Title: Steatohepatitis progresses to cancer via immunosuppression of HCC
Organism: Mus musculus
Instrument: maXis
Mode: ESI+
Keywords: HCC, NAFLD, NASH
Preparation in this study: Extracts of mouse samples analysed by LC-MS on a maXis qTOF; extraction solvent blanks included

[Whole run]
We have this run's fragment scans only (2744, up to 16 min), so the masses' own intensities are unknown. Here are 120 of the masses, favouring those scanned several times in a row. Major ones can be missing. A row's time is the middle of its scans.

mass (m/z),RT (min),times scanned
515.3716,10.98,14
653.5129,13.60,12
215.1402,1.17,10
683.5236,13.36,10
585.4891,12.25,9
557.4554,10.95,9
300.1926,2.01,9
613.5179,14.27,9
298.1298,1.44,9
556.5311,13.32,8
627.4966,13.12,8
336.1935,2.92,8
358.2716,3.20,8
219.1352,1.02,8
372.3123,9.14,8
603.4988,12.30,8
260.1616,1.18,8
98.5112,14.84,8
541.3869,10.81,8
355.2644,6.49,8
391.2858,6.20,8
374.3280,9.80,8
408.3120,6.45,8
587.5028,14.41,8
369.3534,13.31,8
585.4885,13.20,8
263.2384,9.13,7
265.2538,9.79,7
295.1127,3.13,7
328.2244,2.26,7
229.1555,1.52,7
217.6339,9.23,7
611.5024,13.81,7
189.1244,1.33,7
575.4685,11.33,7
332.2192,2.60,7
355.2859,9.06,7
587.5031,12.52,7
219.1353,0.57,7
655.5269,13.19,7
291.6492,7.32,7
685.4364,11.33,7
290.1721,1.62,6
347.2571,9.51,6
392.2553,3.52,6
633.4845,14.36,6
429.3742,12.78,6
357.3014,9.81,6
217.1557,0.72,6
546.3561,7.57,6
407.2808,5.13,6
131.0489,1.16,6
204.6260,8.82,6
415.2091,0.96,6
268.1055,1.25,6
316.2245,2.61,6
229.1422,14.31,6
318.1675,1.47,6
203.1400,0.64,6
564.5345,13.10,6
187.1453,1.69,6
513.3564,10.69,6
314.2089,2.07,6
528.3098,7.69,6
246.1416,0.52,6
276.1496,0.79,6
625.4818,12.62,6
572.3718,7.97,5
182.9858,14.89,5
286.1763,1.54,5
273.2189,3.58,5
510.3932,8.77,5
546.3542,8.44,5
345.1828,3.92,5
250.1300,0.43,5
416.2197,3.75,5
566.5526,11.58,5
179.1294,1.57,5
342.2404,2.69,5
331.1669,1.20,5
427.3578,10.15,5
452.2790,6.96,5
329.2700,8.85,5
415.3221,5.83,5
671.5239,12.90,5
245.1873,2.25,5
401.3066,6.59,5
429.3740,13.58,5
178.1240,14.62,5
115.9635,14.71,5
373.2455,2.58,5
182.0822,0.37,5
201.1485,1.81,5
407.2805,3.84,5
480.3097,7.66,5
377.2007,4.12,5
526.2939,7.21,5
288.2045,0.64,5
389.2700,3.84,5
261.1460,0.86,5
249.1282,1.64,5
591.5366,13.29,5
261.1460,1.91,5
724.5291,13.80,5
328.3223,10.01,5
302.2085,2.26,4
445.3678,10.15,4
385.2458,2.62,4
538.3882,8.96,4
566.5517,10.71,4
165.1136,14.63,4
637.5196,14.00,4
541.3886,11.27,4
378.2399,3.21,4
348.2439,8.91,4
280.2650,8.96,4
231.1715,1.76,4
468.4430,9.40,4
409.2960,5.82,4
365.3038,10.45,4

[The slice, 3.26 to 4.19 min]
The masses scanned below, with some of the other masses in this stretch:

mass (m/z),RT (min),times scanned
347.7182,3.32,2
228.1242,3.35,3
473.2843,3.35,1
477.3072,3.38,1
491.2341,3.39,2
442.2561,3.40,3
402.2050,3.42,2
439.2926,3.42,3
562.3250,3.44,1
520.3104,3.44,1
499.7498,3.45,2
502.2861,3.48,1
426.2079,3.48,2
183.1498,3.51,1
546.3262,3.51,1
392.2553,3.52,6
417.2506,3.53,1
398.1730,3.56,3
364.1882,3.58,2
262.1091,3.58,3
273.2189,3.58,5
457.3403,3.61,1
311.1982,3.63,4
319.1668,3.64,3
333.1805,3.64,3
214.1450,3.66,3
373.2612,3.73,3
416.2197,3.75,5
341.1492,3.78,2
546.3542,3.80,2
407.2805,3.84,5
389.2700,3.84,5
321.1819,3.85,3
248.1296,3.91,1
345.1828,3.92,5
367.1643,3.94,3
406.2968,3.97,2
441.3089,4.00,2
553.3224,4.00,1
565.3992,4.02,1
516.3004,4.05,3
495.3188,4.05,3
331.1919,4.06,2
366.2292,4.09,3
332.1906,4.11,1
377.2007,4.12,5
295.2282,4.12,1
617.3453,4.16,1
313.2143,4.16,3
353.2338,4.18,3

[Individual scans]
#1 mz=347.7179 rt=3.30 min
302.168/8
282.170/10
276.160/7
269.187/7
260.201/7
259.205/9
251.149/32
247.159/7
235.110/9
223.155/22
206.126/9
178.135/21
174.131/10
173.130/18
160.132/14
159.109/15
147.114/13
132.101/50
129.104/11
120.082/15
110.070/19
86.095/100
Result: Fragments with one fitting formula: 120.082 C8H10N+, 86.095 C5H12N+. Possible markers: 86.095 (leucine or isoleucine immonium). No formula scored well. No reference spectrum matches.

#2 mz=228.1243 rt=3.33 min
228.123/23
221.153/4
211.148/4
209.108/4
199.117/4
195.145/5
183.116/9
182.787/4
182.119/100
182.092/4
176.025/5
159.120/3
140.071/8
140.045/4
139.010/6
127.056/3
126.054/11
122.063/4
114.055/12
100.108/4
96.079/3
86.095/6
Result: Neutral losses: CH2O2 to 182.119. The ion is C11H18NO4+. A better scan would help confirm this.

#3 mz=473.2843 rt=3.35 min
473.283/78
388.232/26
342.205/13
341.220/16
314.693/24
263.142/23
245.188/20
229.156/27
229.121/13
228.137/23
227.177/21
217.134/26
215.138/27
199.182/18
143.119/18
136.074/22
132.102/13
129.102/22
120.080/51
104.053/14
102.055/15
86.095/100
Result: Fragments with one fitting formula: 143.119 C7H15N2O+, 120.080 C8H10N+, 102.055 C4H8NO2+. Possible markers: 120.080 (phenylalanine immonium). No formula scored well. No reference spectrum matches.

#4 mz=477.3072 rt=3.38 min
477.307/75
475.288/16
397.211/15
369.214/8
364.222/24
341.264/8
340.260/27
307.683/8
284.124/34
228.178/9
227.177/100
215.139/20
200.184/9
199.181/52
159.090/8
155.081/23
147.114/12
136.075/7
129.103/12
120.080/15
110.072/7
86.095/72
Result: Ion C23H42N4NaO5+, likely [M+Na]+ of C23H42N4O5; structure open. This ion alone may not settle the call.

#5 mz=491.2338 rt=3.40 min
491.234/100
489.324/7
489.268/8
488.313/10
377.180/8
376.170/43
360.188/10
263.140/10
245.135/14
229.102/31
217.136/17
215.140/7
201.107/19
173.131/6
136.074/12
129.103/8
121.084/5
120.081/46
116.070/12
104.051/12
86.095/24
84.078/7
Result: Assigned ions: 376.170 C19H26N3O3S+, 120.081 C8H10N+. Ion C24H35N4O5S+, likely [M+H]+ of C24H34N4O5S; structure open.
Candidates for C24H34N4O5S [M+H]+, with the chance of each:
0.22 CSCCC(N)C(=O)N1CCCC1C(=O)NC(Cc1ccccc1)C(=O)N1CCCC1C(=O)O (in silico)
0.78 none of these

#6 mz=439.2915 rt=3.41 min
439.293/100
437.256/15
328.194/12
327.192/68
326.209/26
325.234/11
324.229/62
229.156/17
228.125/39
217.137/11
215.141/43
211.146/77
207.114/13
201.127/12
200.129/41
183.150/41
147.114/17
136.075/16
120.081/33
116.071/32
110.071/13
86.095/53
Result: Peaks explained: 327.192 C16H27N2O5+, 200.129 C10H18NO3+, 183.150 C10H19N2O+, 147.114 C6H15N2O2+, 120.081 C8H10N+, 116.071 C5H10NO2+. Ion C22H39N4O5+, likely [M+H]+ of C22H38N4O5; structure open. Class: Polypeptides.

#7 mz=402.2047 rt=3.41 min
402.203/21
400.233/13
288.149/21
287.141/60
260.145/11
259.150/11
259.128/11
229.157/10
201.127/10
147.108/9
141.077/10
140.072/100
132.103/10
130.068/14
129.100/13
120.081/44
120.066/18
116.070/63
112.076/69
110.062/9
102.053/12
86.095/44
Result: Ion C21H28N3O5+, likely [M+H]+ of C21H27N3O5; structure open. A better scan would help confirm this.

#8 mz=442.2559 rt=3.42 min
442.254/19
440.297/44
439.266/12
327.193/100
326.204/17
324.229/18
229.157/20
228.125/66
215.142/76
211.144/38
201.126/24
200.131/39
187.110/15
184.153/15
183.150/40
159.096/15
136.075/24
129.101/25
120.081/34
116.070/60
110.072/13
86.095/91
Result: Fragment formulas: 228.125 C11H18NO4+, 211.144 C11H19N2O2+, 183.150 C10H19N2O+, 129.101 C6H13N2O+, 120.081 C8H10N+, 116.070 C5H10NO2+. Tentatively COC(=O)CCC(=O)NC(CC(C)C)C(=O)NC(C(=O)N1CCCC1C(=O)O)C(C)C or a related isomer (C21H35N3O7, [M+H]+).
Candidates for C21H35N3O7 [M+H]+, with the chance of each:
0.11 COC(=O)CCC(=O)NC(CC(C)C)C(=O)NC(C(=O)N1CCCC1C(=O)O)C(C)C
0.03 CC(C)CC(NC(=O)CCCC(=O)O)C(=O)NC(C(=O)N1CCCC1C(=O)O)C(C)C (in silico)
0.86 none of these

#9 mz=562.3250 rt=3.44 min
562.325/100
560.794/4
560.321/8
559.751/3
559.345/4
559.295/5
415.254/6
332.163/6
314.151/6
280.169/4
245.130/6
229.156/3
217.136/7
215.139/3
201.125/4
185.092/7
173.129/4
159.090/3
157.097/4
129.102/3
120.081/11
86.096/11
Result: Fragments with one fitting formula: 120.081 C8H10N+, 86.096 C5H12N+. Possible markers: 120.081 (phenylalanine immonium), 86.096 (leucine or isoleucine immonium). No formula scored well. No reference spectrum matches.

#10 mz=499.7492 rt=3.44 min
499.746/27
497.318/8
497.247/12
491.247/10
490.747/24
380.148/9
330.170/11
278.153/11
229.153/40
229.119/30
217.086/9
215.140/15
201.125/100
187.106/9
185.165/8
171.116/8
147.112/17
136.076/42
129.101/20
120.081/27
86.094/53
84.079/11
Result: Fragments with one fitting formula: 147.112 C6H15N2O2+, 120.081 C8H10N+. Possible markers: 120.081 (phenylalanine immonium). No formula scored well. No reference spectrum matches.

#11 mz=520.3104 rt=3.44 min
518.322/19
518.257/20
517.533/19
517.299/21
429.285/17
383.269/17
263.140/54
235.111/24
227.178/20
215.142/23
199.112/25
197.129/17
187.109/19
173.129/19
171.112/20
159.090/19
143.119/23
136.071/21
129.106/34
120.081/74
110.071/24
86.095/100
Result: Fragments with one fitting formula: 143.119 C7H15N2O+, 120.081 C8H10N+, 86.095 C5H12N+. Possible markers: 120.081 (phenylalanine immonium), 86.095 (leucine or isoleucine immonium). No formula scored well. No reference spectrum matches.

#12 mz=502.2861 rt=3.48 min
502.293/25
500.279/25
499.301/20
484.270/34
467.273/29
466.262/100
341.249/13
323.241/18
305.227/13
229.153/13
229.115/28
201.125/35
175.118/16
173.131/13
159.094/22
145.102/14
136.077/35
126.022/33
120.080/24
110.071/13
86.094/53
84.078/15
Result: Neutral losses: 2 H2O to 466.262. Assigned ions: 484.270 C25H42NO6S+, 466.262 C25H40NO5S+, 305.227 C23H29+, 173.131 C13H17+, 126.022 C2H8NO3S+, 120.080 C8H10N+. Tentatively CC(CC(=O)NCCS(=O)(=O)O)C1CCC2C3C(O)CC4CC(O)CCC4(C)C3CC(O)C12C or a related isomer (C25H43NO7S, [M+H]+).

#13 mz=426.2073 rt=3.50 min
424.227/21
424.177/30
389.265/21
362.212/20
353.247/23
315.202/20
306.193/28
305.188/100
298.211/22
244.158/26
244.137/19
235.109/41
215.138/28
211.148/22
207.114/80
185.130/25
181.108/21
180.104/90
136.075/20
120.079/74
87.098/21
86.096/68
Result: Fragments with one fitting formula: 86.096 C5H12N+. Possible markers: 86.096 (leucine or isoleucine immonium). No formula scored well. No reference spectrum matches.

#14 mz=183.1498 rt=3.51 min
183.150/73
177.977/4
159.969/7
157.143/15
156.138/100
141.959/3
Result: Neutral losses: HCN to 156.138. Ion C10H19N2O+, likely [M+H]+ of C10H18N2O; structure open.

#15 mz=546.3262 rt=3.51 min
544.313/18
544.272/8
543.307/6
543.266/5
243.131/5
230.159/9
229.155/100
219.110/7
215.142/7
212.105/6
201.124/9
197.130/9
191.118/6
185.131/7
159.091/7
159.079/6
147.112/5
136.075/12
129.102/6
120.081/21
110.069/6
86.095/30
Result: Fragments: 229.155 C11H21N2O3+, 215.142 C15H19O+, 201.124 C9H17N2O3+, 159.091 C10H11N2+, 136.075 C8H10NO+, 120.081 C8H10N+. Ion C28H44N5O6+, likely [M+H]+ of C28H43N5O6; structure open.

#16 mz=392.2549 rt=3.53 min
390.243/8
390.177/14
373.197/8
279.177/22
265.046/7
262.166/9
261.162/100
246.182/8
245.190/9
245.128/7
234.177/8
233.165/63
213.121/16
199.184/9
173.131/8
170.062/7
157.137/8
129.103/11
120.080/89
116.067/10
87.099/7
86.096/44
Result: Assigned ions: 261.162 C20H21+, 233.165 C14H21N2O+, 120.080 C8H10N+, 86.096 C5H12N+. Tentatively Phe-Leu-Leu, CC(C)CC(NC(=O)C(CC(C)C)NC(=O)C(N)Cc1ccccc1)C(=O)O or a related isomer (C21H33N3O4, [M+H]+). Class: Polypeptides.
Candidates for C21H33N3O4 [M+H]+, with the chance of each:
0.09 Phe-Leu-Leu, CC(C)CC(NC(=O)C(CC(C)C)NC(=O)C(N)Cc1ccccc1)C(=O)O
0.03 Phe-Ile-Leu, CCC(C)C(NC(=O)C(N)Cc1ccccc1)C(=O)NC(CC(C)C)C(=O)O
0.88 none of these

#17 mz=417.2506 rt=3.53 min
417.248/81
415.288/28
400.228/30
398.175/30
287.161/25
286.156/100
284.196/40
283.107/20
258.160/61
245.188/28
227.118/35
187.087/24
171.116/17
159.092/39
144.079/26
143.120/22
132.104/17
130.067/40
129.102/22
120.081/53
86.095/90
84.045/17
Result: Peaks explained: 284.196 C14H26N3O3+, 258.160 C15H20N3O+, 120.081 C8H10N+. Ion C22H33N4O4+, likely [M+H]+ of C22H32N4O4; structure open.
Candidates for C22H32N4O4 [M+H]+, with the chance of each:
0.14 CC(C)CC(NC(=O)C(NC(=O)C(N)Cc1c[nH]c2ccccc12)C(C)C)C(=O)O
0.10 CCC(C)C(NC(=O)C(NC(=O)C(N)Cc1c[nH]c2ccccc12)C(C)C)C(=O)O
0.76 none of these

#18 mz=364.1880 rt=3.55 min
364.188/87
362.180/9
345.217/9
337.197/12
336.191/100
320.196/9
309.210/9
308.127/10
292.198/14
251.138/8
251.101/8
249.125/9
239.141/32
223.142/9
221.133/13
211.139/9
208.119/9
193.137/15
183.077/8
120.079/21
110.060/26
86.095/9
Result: Neutral losses: CO to 336.191. The ion is C18H26N3O5+. A better scan would help confirm this.

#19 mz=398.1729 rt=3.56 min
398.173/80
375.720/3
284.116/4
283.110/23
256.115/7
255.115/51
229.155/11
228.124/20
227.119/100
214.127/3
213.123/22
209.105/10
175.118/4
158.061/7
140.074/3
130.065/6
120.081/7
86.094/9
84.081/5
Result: Peaks explained: 227.119 C14H15N2O+, 213.123 C10H17N2O3+, 158.061 C10H8NO+, 130.065 C9H8N+, 120.081 C8H10N+, 84.081 C5H10N+. Ion C21H24N3O5+, likely [M+H]+ of C21H23N3O5; structure open. Class: Carboxylic acids and derivatives.

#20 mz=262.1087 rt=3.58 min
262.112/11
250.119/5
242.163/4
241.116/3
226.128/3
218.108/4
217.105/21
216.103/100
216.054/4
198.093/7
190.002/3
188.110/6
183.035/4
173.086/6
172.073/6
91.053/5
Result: Neutral losses: CH2O2 to 216.103. Ion C14H16NO4+, likely [M+H]+ of C14H15NO4; structure open. A better scan would help confirm this.

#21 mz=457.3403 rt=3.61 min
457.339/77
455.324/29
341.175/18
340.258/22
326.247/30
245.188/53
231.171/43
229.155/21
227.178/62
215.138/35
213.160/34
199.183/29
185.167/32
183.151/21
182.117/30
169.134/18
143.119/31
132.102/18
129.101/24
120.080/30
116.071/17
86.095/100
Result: Assigned ions: 231.171 C11H23N2O3+, 215.138 C10H19N2O3+, 86.095 C5H12N+. Ion C23H45N4O5+, likely [M+H]+ of C23H44N4O5; structure open.

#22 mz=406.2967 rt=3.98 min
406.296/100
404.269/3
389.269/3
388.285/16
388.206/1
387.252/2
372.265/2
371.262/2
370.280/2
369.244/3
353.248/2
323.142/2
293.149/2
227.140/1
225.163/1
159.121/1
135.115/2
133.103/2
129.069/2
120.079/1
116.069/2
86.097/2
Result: Fragments: 389.269 C24H37O4+, 388.285 C24H38NO3+. The ion is C24H40NO4+.

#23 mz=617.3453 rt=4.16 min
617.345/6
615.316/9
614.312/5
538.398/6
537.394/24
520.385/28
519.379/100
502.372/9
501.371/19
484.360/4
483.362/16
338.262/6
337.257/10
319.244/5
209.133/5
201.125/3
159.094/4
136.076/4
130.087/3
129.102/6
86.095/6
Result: Fragments: 537.394 C30H53N2O6+, 519.379 C30H51N2O5+. Ion C30H53N2O9S+, likely [M+H]+ of C30H52N2O9S; structure open.
Candidates for C30H52N2O9S [M+H]+, with the chance of each:
0.11 CC(CCC(=O)NC(CCCCN)C(=O)O)C1CCC2C3C(O)CC4CC(OS(=O)(=O)O)CCC4(C)C3CC(O)C12C (in silico)
0.89 none of these

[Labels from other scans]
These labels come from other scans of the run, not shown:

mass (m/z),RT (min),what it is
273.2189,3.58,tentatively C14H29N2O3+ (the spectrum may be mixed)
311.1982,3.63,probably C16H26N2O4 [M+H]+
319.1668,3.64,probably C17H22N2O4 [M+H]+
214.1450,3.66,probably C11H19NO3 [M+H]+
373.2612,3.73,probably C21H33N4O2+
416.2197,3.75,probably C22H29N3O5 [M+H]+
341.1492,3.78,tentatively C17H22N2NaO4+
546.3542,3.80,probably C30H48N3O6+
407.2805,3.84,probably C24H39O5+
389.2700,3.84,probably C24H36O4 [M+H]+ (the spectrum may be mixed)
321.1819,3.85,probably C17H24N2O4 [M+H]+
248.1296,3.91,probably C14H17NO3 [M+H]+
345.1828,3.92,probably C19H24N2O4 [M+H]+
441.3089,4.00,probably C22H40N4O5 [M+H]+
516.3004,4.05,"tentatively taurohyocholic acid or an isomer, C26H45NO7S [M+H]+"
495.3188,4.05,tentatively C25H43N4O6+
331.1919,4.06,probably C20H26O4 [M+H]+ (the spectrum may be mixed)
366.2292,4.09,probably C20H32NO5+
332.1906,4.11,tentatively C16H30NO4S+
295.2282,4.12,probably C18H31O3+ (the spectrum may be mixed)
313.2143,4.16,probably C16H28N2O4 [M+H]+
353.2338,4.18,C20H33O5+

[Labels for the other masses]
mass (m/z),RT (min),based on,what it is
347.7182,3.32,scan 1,no label
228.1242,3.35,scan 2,probably C11H18NO4+
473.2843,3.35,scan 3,no label
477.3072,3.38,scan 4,probably C23H42N4O5 [M+Na]+
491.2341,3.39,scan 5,probably C24H34N4O5S [M+H]+
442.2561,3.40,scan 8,"tentatively COC(=O)CCC(=O)NC(CC(C)C)C(=O)NC(C(=O)N1CCCC1C(=O)O)C(C)C or an isomer, C21H35N3O7 [M+H]+"
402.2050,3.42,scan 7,probably C21H27N3O5 [M+H]+
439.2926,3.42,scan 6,probably C22H38N4O5 [M+H]+
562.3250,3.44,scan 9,no label
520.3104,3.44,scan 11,no label
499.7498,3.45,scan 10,no label
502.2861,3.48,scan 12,"tentatively CC(CC(=O)NCCS(=O)(=O)O)C1CCC2C3C(O)CC4CC(O)CCC4(C)C3CC(O)C12C or an isomer, C25H43NO7S [M+H]+"
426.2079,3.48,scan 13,no label
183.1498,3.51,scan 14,probably C10H18N2O [M+H]+
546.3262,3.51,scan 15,probably C28H43N5O6 [M+H]+
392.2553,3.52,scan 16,"tentatively Phe-Leu-Leu or an isomer, C21H33N3O4 [M+H]+"
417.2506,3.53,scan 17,probably C22H32N4O4 [M+H]+
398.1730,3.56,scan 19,probably C21H23N3O5 [M+H]+
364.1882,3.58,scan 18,probably C18H26N3O5+
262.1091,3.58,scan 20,probably C14H15NO4 [M+H]+
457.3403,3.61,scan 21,probably C23H44N4O5 [M+H]+
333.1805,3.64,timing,probably [M+Na]+ of the molecule that gives 311.1982 (C16H26N2O4)
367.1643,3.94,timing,probably [M+Na]+ of the molecule that gives 345.1828 (C19H24N2O4)
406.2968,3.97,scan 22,C24H40NO4+
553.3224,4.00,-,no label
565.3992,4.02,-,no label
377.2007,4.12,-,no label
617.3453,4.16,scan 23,probably C30H52N2O9S [M+H]+

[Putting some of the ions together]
- At 3.63 min, 2 masses probably come from one molecule, C16H26N2O4: 311.1982 [M+H]+ and 333.1805 [M+Na]+.
- At 3.92 min, 2 masses probably come from one molecule, C19H24N2O4: 345.1828 [M+H]+ and 367.1643 [M+Na]+.